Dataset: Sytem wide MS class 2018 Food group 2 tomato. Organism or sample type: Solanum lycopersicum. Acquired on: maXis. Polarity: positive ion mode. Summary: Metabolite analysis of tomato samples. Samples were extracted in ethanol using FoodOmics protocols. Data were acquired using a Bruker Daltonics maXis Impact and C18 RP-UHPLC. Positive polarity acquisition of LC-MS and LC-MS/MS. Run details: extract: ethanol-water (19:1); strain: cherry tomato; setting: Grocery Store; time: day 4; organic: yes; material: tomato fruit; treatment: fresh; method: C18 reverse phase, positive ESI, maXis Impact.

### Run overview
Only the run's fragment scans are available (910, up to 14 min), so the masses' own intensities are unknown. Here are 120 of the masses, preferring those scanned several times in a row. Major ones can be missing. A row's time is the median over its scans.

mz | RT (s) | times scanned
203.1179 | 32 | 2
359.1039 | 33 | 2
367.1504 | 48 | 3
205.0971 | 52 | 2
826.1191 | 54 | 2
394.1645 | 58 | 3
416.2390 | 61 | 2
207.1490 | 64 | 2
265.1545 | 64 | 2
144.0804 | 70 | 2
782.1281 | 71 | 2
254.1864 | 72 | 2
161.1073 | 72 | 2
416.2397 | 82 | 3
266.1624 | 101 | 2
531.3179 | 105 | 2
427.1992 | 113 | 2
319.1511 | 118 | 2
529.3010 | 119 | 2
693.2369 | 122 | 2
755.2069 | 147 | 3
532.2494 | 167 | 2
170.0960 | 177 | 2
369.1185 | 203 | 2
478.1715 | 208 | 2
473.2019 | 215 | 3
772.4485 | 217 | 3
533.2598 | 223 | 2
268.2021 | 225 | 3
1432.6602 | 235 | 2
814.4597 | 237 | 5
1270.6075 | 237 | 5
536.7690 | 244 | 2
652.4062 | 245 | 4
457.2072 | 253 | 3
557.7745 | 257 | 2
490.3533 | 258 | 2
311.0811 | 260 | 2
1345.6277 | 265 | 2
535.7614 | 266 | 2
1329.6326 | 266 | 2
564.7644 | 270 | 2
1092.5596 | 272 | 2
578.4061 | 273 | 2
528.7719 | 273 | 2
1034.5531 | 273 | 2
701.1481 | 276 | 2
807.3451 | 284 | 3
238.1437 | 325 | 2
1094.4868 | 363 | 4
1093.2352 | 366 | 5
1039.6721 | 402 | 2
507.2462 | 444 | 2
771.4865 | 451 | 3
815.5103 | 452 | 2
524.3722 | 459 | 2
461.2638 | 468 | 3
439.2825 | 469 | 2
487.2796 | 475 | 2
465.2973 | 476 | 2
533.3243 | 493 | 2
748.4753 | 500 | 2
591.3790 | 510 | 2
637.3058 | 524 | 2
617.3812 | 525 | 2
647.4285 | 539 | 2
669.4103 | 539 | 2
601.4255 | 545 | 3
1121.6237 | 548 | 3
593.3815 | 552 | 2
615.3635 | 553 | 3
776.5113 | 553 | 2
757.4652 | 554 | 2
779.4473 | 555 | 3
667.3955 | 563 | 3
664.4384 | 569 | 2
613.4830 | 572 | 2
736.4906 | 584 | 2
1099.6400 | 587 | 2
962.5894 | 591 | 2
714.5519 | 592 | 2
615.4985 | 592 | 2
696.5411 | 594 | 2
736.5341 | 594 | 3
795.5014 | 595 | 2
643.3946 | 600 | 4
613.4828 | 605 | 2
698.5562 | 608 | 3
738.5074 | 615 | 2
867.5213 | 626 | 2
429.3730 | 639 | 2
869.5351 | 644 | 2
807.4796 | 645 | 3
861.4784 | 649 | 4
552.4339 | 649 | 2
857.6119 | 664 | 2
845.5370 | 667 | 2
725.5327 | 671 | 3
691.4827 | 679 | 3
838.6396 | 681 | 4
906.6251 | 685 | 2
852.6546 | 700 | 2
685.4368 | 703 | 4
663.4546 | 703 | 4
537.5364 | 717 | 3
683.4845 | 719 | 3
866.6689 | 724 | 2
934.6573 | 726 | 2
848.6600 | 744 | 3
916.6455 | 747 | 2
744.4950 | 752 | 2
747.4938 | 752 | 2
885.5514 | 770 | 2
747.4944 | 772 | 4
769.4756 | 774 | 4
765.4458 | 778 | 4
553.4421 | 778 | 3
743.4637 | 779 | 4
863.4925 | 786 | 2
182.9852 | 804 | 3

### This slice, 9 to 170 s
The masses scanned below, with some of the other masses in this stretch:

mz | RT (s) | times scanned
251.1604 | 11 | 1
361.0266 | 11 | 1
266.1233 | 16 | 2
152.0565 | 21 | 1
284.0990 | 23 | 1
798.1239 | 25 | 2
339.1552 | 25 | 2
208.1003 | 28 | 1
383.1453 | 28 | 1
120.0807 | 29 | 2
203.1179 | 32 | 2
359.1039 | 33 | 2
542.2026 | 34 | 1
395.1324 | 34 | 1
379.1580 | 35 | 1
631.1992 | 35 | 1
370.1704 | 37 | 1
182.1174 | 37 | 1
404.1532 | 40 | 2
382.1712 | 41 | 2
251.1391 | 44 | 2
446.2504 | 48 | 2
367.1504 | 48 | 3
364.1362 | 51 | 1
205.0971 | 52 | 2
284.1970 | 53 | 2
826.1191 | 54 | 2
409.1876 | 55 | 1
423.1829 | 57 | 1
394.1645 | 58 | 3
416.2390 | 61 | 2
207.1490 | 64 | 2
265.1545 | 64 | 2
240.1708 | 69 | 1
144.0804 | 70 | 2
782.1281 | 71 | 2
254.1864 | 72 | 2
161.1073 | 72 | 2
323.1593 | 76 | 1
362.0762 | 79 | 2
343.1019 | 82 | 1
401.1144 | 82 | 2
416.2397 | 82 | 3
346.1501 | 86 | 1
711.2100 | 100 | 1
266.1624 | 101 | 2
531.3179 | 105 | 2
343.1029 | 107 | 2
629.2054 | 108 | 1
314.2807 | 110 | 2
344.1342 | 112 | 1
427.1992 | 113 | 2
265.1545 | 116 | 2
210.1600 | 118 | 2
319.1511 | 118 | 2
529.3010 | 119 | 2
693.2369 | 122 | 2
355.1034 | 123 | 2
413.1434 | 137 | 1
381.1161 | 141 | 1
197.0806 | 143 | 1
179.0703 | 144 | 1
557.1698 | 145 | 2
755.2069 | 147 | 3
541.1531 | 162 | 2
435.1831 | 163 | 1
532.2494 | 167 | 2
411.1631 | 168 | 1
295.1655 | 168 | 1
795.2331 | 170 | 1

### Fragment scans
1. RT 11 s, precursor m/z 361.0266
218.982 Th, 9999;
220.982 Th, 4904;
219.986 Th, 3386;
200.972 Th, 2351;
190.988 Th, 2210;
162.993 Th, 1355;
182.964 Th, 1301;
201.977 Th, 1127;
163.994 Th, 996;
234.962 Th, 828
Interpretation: Likely inorganic or metal-containing ion.

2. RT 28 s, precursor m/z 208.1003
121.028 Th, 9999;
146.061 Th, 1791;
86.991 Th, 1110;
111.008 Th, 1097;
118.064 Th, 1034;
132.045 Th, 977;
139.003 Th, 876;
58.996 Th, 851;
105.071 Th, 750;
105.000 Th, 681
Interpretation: Best ion formula, uncertain: C8H18NO3S+. The call may need more than this one scan. Some main peaks are unassigned, so the spectrum may be mixed.

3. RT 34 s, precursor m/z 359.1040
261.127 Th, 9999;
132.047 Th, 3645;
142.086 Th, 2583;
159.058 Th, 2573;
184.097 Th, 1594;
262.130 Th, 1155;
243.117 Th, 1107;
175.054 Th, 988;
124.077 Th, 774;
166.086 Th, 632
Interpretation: [M+H]+ of C11H23N2O7PS, probably Phosphopantetheine, CC(C)(COP(=O)(O)O)C(O)C(=O)NCCC(=O)NCCS.
Peak assignments: 261.127 C11H21N2O3S+ (loss of H3PO4); 243.117 C9H24O3PS+; 184.097 C9H14NO3+; 175.054 C6H11N2O2S+; 166.086 C9H12NO2+; 159.058 C6H11N2OS+; 142.086 C7H12NO2+; 132.047 C5H10NOS+
Candidates for C11H23N2O7PS [M+H]+, with the chance of each: Phosphopantetheine, CC(C)(COP(=O)(O)O)C(O)C(=O)NCCC(=O)NCCS 78%; other 22%

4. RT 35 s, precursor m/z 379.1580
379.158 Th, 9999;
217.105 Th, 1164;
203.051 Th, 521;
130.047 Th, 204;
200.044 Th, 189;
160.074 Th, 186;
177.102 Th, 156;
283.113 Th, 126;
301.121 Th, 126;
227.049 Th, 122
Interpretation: Ion C14H28NaO10+, likely [M+Na]+ of C14H28O10; structure open.

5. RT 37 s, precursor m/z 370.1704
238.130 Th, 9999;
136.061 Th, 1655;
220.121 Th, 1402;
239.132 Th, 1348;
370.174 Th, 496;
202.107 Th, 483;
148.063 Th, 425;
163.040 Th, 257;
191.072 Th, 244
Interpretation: Tentatively CC(C)(O)C(O)CNc1ncnc2c1ncn2C1OC(CO)C(O)C1O or a related isomer (C15H23N5O6, [M+H]+).
Peak assignments: 370.174 C15H24N5O6+ precursor; 238.130 C10H16N5O2+; 220.121 C12H16N2O2+•; 202.107 C9H16NO4+; 136.061 C4H10NO4+
Candidates for C15H23N5O6 [M+H]+, with the chance of each: CC(C)(O)C(O)CNc1ncnc2c1ncn2C1OC(CO)C(O)C1O 18%; OCC(CO)CCNc1ncnc2c1ncn2C1OC(CO)C(O)C1O (in silico) 7%; CC(O)(CO)CCNc1ncnc2c1ncn2C1OC(CO)C(O)C1O (in silico) 4%; other 71%

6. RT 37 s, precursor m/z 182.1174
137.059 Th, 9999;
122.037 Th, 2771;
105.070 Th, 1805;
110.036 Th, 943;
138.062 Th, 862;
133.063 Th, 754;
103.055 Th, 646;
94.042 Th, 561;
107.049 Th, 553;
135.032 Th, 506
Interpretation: Best ion formula, uncertain: C10H16NO2+. The call may need more than this one scan.

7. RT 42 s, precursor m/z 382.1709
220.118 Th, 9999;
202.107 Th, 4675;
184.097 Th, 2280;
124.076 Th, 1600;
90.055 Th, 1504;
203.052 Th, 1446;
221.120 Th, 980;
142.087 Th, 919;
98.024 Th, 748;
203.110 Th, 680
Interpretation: Tentatively CC(C)(COC1OC(CO)C(O)C(O)C1O)C(O)C(=O)NCCC(=O)O or a related isomer (C15H27NO10, [M+H]+). Likely class: Fatty Acyls.
Peak assignments: 220.118 C9H18NO5+; 202.107 C9H16NO4+; 184.097 C9H14NO3+; 142.087 C7H12NO2+; 124.076 C7H10NO+; 98.024 C4H4NO2+; 90.055 C3H8NO2+
Candidates for C15H27NO10 [M+H]+, with the chance of each: CC(C)(COC1OC(CO)C(O)C(O)C1O)C(O)C(=O)NCCC(=O)O 24%; other 76%

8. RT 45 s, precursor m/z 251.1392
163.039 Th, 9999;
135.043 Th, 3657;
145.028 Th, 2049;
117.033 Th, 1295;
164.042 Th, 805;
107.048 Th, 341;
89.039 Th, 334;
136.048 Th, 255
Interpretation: [M+H]+ of C13H18N2O3, probably Caffeoyl putrescin, NCCCCNC(=O)C=Cc1ccc(O)c(O)c1. Likely class: Cinnamic acids and derivatives.
Peak assignments: 163.039 C9H7O3+ caffeoyl acylium; 135.043 C8H7O2+; 117.033 C8H5O+
Candidates for C13H18N2O3 [M+H]+, with the chance of each: Caffeoyl putrescin, NCCCCNC(=O)C=Cc1ccc(O)c(O)c1 88%; other 12%

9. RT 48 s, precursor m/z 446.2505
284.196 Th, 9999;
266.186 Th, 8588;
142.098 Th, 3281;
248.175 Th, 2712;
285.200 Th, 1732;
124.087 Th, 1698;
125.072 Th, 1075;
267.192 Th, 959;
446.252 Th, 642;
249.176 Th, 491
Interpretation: Ion C20H36N3O8+, likely [M+H]+ of C20H35N3O8; structure open.
Peak assignments: 446.252 C20H36N3O8+ precursor; 284.196 C14H26N3O3+; 266.186 C14H24N3O2+; 248.175 C14H22N3O+; 142.098 C6H12N3O+; 125.072 C6H9N2O+; 124.087 C6H10N3+

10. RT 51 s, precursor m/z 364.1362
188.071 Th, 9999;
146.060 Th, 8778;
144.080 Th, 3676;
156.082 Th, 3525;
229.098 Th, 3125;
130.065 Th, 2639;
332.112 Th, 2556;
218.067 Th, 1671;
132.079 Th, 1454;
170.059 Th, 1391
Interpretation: Low-mass fragments fit 144.080 C10H10N+, 130.065 C9H8N+.

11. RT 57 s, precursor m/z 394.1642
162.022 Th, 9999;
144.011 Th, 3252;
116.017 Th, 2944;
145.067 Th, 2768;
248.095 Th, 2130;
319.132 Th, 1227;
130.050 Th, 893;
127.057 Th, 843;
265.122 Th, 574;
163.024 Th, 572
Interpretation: Ion C15H28N3O7S+, likely [M+H]+ of C15H27N3O7S; structure open. Likely class: Carboxylic acids and derivatives.
Peak assignments: 319.132 C13H23N2O5S+ (loss of C2H5NO2); 265.122 C10H21N2O4S+; 248.095 C10H18NO4S+; 162.022 C5H8NO3S+; 145.067 C7H13OS+; 144.011 C5H6NO2S+; 130.050 C5H8NO3+; 127.057 C7H11S+; 116.017 C4H6NOS+
Candidates for C15H27N3O7S [M+H]+, with the chance of each: NC(CCC(=O)NC(CSCCCCCO)C(=O)NCC(=O)O)C(=O)O 9%; CC(C)(CCO)SCC(NC(=O)CCC(N)C(=O)O)C(=O)NCC(=O)O 9%; CCCC(O)CSCC(NC(=O)CCC(N)C(=O)O)C(=O)NCC(=O)O 5%; other 77%

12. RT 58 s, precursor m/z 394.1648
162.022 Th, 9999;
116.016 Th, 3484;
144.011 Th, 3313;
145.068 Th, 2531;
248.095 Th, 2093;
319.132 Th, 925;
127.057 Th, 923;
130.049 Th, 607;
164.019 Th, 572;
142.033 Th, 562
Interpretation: Ion C15H28N3O7S+, likely [M+H]+ of C15H27N3O7S; structure open. Likely class: Carboxylic acids and derivatives.
Peak assignments: 319.132 C13H23N2O5S+ (loss of C2H5NO2); 248.095 C10H18NO4S+; 164.019 C4H6NO6+; 162.022 C5H8NO3S+; 145.068 C7H13OS+; 144.011 C5H6NO2S+; 142.033 C6H8NOS+; 130.049 C5H8NO3+; 127.057 C7H11S+; 116.016 C4H6NOS+
Candidates for C15H27N3O7S [M+H]+, with the chance of each: NC(CCC(=O)NC(CSCCCCCO)C(=O)NCC(=O)O)C(=O)O 9%; CC(C)(CCO)SCC(NC(=O)CCC(N)C(=O)O)C(=O)NCC(=O)O 9%; CCCC(O)CSCC(NC(=O)CCC(N)C(=O)O)C(=O)NCC(=O)O 5%; other 77%

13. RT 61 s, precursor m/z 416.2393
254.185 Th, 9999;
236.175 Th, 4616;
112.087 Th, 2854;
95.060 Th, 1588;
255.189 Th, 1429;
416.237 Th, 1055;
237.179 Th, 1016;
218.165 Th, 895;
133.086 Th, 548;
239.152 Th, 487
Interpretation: Ion C19H34N3O7+, likely [M+H]+ of C19H33N3O7; structure open.
Peak assignments: 416.237 C19H34N3O7+ precursor; 254.185 C13H24N3O2+; 236.175 C13H22N3O+; 218.165 C13H20N3+; 133.086 C6H13O3+; 112.087 C5H10N3+; 95.060 C5H7N2+

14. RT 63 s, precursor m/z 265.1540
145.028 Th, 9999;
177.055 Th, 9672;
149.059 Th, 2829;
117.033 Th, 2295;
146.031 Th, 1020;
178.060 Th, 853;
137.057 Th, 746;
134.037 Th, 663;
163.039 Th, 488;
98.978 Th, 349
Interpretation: [M+H]+ of C14H20N2O3; best candidate, uncertain: Feruloylputrescine, COc1cc(C=CC(=O)NCCCCN)ccc1O. Likely class: Cinnamic acids and derivatives.
Peak assignments: 177.055 C10H9O3+ (loss of C4H12N2); 163.039 C9H7O3+; 149.059 C9H9O2+; 145.028 C9H5O2+; 117.033 C8H5O+
Candidates for C14H20N2O3 [M+H]+, with the chance of each: Feruloylputrescine, COc1cc(C=CC(=O)NCCCCN)ccc1O 60%; other 40%

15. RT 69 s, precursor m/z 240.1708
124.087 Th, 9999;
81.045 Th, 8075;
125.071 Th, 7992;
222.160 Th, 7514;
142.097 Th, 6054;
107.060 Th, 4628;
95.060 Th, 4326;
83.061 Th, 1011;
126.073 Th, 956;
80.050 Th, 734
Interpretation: [M+H]+ of C12H21N3O2, probably CCCCCC(=O)NC(CO)Cc1cnc[nH]1. Likely class: Fatty Acyls.
Peak assignments: 222.160 C12H20N3O+ (loss of H2O); 142.097 C6H12N3O+ (loss of C6H10O); 125.071 C6H9N2O+; 124.087 C6H10N3+; 107.060 C6H7N2+; 95.060 C5H7N2+; 83.061 C4H7N2+; 81.045 C4H5N2+; 80.050 C5H6N+
Candidates for C12H21N3O2 [M+H]+, with the chance of each: CCCCCC(=O)NC(CO)Cc1cnc[nH]1 73%; other 27%

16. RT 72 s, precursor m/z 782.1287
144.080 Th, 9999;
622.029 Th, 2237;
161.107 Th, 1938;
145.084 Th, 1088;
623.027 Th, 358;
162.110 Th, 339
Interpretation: Low-mass fragments fit 161.107 C10H13N2+, 144.080 C10H10N+.

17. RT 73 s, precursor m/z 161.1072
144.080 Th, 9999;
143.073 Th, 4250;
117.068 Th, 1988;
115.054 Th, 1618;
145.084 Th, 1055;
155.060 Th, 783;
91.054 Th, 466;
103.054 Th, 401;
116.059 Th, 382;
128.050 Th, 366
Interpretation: [M+H]+ of C10H12N2, probably Tryptamine, NCCc1c[nH]c2ccccc12. Likely class: Indoles and derivatives.
Peak assignments: 144.080 C10H10N+ (loss of NH3); 143.073 C10H9N+•; 115.054 C9H7+ (loss of CH6N2); 103.054 C8H7+ (loss of C2H6N2); 91.054 C7H7+ (loss of C3H6N2)
Candidates for C10H12N2 [M+H]+, with the chance of each: Tryptamine, NCCc1c[nH]c2ccccc12 83%; other 17%

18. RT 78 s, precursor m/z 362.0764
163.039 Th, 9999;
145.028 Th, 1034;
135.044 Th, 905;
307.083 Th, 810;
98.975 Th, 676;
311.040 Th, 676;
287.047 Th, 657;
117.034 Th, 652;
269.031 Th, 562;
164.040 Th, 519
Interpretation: Unassigned.

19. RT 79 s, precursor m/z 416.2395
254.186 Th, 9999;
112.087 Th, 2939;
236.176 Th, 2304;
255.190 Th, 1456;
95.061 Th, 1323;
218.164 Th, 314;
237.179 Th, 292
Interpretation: Ion C19H34N3O7+, likely [M+H]+ of C19H33N3O7; structure open.
Peak assignments: 254.186 C13H24N3O2+; 236.176 C13H22N3O+; 112.087 C5H10N3+; 95.061 C5H7N2+

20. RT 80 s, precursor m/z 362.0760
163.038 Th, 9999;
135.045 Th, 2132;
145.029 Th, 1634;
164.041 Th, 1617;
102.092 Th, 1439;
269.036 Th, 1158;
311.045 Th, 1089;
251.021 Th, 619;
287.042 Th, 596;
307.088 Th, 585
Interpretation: Not annotated.

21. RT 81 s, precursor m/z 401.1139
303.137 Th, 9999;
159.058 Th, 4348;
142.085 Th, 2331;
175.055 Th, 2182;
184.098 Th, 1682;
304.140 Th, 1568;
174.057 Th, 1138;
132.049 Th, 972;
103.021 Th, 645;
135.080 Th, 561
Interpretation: [M+H]+ of C13H25N2O8PS; best candidate, uncertain: S-acetylphosphopantotheine, CC(=O)SCCNC(=O)CCNC(=O)C(O)C(C)(C)COP(=O)(O)O. Likely class: Carboxylic acids and derivatives.
Peak assignments: 303.137 C13H23N2O4S+ (loss of H3PO4); 184.098 C12H12N2+•; 142.085 C7H12NO2+; 135.080 C9H11O+; 103.021 C4H7OS+
Candidates for C13H25N2O8PS [M+H]+, with the chance of each: S-acetylphosphopantotheine, CC(=O)SCCNC(=O)CCNC(=O)C(O)C(C)(C)COP(=O)(O)O 69%; other 31%

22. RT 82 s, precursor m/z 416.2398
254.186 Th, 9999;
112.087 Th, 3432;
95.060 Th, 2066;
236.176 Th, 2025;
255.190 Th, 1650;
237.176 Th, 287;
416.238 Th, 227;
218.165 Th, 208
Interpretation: Ion C19H34N3O7+, likely [M+H]+ of C19H33N3O7; structure open.
Peak assignments: 416.238 C19H34N3O7+ precursor; 254.186 C13H24N3O2+; 236.176 C13H22N3O+; 112.087 C5H10N3+; 95.060 C5H7N2+

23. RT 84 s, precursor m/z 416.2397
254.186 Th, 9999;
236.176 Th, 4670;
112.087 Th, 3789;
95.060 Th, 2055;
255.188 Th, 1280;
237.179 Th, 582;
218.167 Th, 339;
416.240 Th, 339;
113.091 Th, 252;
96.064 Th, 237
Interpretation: Ion C19H34N3O7+, likely [M+H]+ of C19H33N3O7; structure open.
Peak assignments: 416.240 C19H34N3O7+ precursor; 254.186 C13H24N3O2+; 236.176 C13H22N3O+; 112.087 C5H10N3+; 95.060 C5H7N2+

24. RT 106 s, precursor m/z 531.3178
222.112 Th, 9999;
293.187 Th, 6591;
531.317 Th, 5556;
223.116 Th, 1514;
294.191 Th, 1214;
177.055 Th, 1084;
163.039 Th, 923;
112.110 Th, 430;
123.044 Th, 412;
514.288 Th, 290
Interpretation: [M+H]+ of C28H42N4O6, probably Kukoamine A, O=C(CCc1ccc(O)c(O)c1)NCCCNCCCCNCCCNC(=O)CCc1ccc(O)c(O)c1. Likely class: Phenols.
Peak assignments: 531.317 C28H43N4O6+ precursor; 293.187 C16H25N2O3+; 222.112 C12H16NO3+; 177.055 C10H9O3+; 163.039 C9H7O3+; 123.044 C7H7O2+
Candidates for C28H42N4O6 [M+H]+, with the chance of each: Kukoamine A, O=C(CCc1ccc(O)c(O)c1)NCCCNCCCCNCCCNC(=O)CCc1ccc(O)c(O)c1 82%; Kukoamine B, NCCCN(CCCCNCCCNC(=O)CCc1ccc(O)c(O)c1)C(=O)CCc1ccc(O)c(O)c1 14%; other 4%

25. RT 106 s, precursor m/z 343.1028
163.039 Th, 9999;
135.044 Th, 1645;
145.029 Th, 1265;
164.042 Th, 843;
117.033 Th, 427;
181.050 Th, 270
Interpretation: Tentatively Caffeic acid hexoside, O=C(C=Cc1ccc(O)c(O)c1)OC1OC(CO)C(O)C(O)C1O or a related isomer (C15H18O9, [M+H]+). Likely class: Cinnamic acids and derivatives.
Peak assignments: 163.039 C9H7O3+; 145.029 C9H5O2+; 135.044 C8H7O2+; 117.033 C8H5O+

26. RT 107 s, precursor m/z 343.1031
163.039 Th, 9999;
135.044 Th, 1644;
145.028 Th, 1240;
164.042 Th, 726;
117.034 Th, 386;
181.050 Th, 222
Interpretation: Tentatively Caffeic acid hexoside, O=C(C=Cc1ccc(O)c(O)c1)OC1OC(CO)C(O)C(O)C1O or a related isomer (C15H18O9, [M+H]+). Likely class: Cinnamic acids and derivatives.
Peak assignments: 163.039 C9H7O3+; 145.028 C9H5O2+; 135.044 C8H7O2+

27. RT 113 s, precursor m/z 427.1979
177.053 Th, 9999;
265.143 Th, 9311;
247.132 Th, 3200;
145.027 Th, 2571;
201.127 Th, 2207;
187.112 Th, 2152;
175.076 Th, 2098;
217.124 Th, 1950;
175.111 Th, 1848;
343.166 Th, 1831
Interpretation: Best ion formula, uncertain: C21H31O9+. This scan alone may not settle the call.

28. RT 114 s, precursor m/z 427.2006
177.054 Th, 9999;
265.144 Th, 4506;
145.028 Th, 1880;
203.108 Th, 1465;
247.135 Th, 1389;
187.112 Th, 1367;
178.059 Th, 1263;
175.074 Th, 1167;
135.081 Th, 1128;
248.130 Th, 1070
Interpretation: Low-mass fragments fit 135.081 C9H11O+.

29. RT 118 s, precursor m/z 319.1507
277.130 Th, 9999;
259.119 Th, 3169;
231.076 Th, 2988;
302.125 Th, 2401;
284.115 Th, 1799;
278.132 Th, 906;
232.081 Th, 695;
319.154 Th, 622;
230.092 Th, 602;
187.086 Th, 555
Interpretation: Best ion formula, uncertain: C14H19N6O3+.
Peak assignments: 319.154 C14H19N6O3+ precursor; 302.125 C14H16N5O3+ (loss of NH3); 284.115 C14H14N5O2+ (loss of H2O + NH3); 277.130 C13H17N4O3+ (loss of CH2N2); 259.119 C13H15N4O2+ (loss of CH4N2O); 231.076 C12H11N2O3+ (loss of C2H8N4); 230.092 C12H12N3O2+ (loss of C2H7N3O); 187.086 C11H11N2O+

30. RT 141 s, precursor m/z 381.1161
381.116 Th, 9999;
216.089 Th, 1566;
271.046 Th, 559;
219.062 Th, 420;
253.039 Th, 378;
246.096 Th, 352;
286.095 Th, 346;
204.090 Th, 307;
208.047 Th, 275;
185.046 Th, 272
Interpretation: Best ion formula, uncertain: C16H22NaO9+. This ion alone may not settle the call.

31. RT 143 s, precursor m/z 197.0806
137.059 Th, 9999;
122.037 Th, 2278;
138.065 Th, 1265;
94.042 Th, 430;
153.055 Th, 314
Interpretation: Tentatively 4Hydroxy3MEthoxyPhenylPropionic acid, COc1cc(CCC(=O)O)ccc1O or a related isomer (C10H12O4, [M+H]+). Likely class: Phenols.
Peak assignments: 137.059 C8H9O2+ (loss of C2H4O2); 122.037 C7H6O2+•
Candidates for C10H12O4 [M+H]+, with the chance of each: 4Hydroxy3MEthoxyPhenylPropionic acid, COc1cc(CCC(=O)O)ccc1O 46%; COC(=O)Cc1ccc(O)c(OC)c1 14%; other 40%

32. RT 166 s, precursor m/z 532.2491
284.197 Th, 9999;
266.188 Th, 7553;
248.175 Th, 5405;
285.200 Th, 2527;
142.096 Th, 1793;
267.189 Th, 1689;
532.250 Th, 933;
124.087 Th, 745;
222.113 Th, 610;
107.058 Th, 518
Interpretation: Best ion formula, uncertain: C23H38N3O11+.
Peak assignments: 532.250 C23H38N3O11+ precursor; 284.197 C14H26N3O3+; 266.188 C16H26O3+•; 248.175 C14H22N3O+; 222.113 C12H16NO3+; 124.087 C6H10N3+

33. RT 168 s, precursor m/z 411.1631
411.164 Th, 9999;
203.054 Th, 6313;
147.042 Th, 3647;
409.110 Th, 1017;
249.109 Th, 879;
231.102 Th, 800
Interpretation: The ion is C18H28NaO9+. This scan alone may not settle the call.

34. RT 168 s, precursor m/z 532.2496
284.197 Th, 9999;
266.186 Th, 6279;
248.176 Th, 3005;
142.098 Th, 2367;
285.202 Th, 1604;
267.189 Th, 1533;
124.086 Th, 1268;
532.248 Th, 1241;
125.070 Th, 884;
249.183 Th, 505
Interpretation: Best ion formula, uncertain: C23H38N3O11+.
Peak assignments: 532.248 C23H38N3O11+ precursor; 284.197 C14H26N3O3+; 266.186 C14H24N3O2+; 248.176 C14H22N3O+; 142.098 C6H12N3O+

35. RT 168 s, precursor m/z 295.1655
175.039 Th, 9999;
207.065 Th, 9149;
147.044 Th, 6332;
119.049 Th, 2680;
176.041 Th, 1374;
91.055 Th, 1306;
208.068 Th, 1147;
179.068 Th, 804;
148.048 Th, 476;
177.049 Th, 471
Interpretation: The ion is C15H23N2O4+.
Peak assignments: 207.065 C11H11O4+ (loss of C4H12N2); 147.044 C9H7O2+; 119.049 C8H7O+; 91.055 C7H7+

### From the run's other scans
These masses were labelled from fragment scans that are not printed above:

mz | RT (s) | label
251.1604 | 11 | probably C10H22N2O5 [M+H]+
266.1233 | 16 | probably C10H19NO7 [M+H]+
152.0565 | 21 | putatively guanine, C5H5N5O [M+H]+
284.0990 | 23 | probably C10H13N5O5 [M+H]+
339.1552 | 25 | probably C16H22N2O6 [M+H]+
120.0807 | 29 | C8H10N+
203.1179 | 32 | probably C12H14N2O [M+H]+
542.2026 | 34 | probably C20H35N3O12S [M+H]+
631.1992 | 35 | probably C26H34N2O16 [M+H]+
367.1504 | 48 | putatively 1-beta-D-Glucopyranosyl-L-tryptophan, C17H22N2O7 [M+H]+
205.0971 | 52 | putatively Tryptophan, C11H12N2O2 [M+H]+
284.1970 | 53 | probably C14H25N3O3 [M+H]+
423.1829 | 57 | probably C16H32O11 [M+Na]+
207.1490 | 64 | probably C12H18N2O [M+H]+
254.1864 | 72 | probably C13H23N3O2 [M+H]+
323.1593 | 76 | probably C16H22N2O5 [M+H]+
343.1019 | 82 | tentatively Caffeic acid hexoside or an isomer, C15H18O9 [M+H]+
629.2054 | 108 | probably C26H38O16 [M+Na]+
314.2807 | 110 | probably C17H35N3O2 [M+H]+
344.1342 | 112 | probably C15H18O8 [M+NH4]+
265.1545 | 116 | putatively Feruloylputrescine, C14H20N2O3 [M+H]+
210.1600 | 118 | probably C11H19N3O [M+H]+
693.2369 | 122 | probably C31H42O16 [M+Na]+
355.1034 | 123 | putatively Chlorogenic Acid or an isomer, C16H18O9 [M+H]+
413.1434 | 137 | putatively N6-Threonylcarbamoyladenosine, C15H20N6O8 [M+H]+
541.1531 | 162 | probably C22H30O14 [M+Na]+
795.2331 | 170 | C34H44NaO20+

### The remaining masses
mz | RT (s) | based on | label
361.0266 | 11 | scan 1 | probably an inorganic or metal-containing ion
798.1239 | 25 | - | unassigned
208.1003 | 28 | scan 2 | tentatively C8H18NO3S+ (the spectrum may be mixed)
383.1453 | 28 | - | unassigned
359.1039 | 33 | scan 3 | likely Phosphopantetheine, C11H23N2O7PS [M+H]+
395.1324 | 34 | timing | probably [M+K]+ of the molecule that gives 379.1580 (C14H28O10)
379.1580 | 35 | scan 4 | probably C14H28O10 [M+Na]+
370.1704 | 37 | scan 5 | tentatively CC(C)(O)C(O)CNc1ncnc2c1ncn2C1OC(CO)C(O)C1O or an isomer, C15H23N5O6 [M+H]+
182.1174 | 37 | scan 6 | tentatively C10H16NO2+
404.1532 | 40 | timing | probably [M+Na]+ of the molecule that gives 382.1712 (C15H27NO10)
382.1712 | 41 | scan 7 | tentatively CC(C)(COC1OC(CO)C(O)C(O)C1O)C(O)C(=O)NCCC(=O)O or an isomer, C15H27NO10 [M+H]+
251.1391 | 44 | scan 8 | likely Caffeoyl putrescin, C13H18N2O3 [M+H]+
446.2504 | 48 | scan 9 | probably C20H35N3O8 [M+H]+
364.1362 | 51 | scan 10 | unassigned
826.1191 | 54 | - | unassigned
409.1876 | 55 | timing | probably [2M+H]+ of the molecule that gives 205.0971 (putatively Tryptophan)
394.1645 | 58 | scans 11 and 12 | probably C15H27N3O7S [M+H]+
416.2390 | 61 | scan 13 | probably C19H33N3O7 [M+H]+
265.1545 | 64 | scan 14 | tentatively Feruloylputrescine, C14H20N2O3 [M+H]+
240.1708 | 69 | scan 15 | likely CCCCCC(=O)NC(CO)Cc1cnc[nH]1, C12H21N3O2 [M+H]+
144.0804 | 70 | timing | probably [M+H-NH3]+ of the molecule that gives 161.1073 (likely Tryptamine)
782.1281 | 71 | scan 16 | unassigned
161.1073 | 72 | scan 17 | likely Tryptamine, C10H12N2 [M+H]+
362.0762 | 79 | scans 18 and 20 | unassigned
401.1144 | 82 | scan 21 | tentatively S-acetylphosphopantotheine, C13H25N2O8PS [M+H]+
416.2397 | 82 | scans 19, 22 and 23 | probably C19H33N3O7 [M+H]+
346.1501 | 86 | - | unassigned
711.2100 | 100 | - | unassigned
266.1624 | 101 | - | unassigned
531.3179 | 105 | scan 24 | likely Kukoamine A, C28H42N4O6 [M+H]+
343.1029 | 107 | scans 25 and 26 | tentatively Caffeic acid hexoside or an isomer, C15H18O9 [M+H]+
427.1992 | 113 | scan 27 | tentatively C21H31O9+
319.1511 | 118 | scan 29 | tentatively C14H19N6O3+
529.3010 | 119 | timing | probably [2M+H]+ of the molecule that gives 265.1545 (putatively Feruloylputrescine)
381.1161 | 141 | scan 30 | tentatively C16H22NaO9+
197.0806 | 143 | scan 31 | tentatively 4Hydroxy3MEthoxyPhenylPropionic acid or an isomer, C10H12O4 [M+H]+
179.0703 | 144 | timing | probably [M+H-H2O]+ of the molecule that gives 197.0806 (tentatively 4Hydroxy3MEthoxyPhenylPropionic acid or an isomer)
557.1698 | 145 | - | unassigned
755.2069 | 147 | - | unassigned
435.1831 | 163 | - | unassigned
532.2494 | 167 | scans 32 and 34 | tentatively C23H38N3O11+
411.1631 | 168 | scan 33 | probably C18H28NaO9+
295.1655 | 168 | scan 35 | C15H23N2O4+

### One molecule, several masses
- At 35 s, 2 masses probably come from one molecule, C14H28O10: 379.1580 [M+Na]+ and 395.1324 [M+K]+.
- At 41 s, 2 masses probably come from one molecule, tentatively CC(C)(COC1OC(CO)C(O)C(O)C1O)C(O)C(=O)NCCC(=O)O or an isomer (C15H27NO10): 382.1712 [M+H]+ and 404.1532 [M+Na]+.
- At 52 s, 2 masses probably come from one molecule, putatively Tryptophan (C11H12N2O2): 205.0971 [M+H]+ and 409.1876 [2M+H]+.
- At 72 s, 2 masses probably come from one molecule, likely Tryptamine (C10H12N2): 161.1073 [M+H]+ and 144.0804 [M+H-NH3]+.
- At 116 s, 2 masses probably come from one molecule, putatively Feruloylputrescine (C14H20N2O3): 265.1545 [M+H]+ and 529.3010 [2M+H]+.
- At 143 s, 2 masses probably come from one molecule, tentatively 4Hydroxy3MEthoxyPhenylPropionic acid or an isomer (C10H12O4): 197.0806 [M+H]+ and 179.0703 [M+H-H2O]+.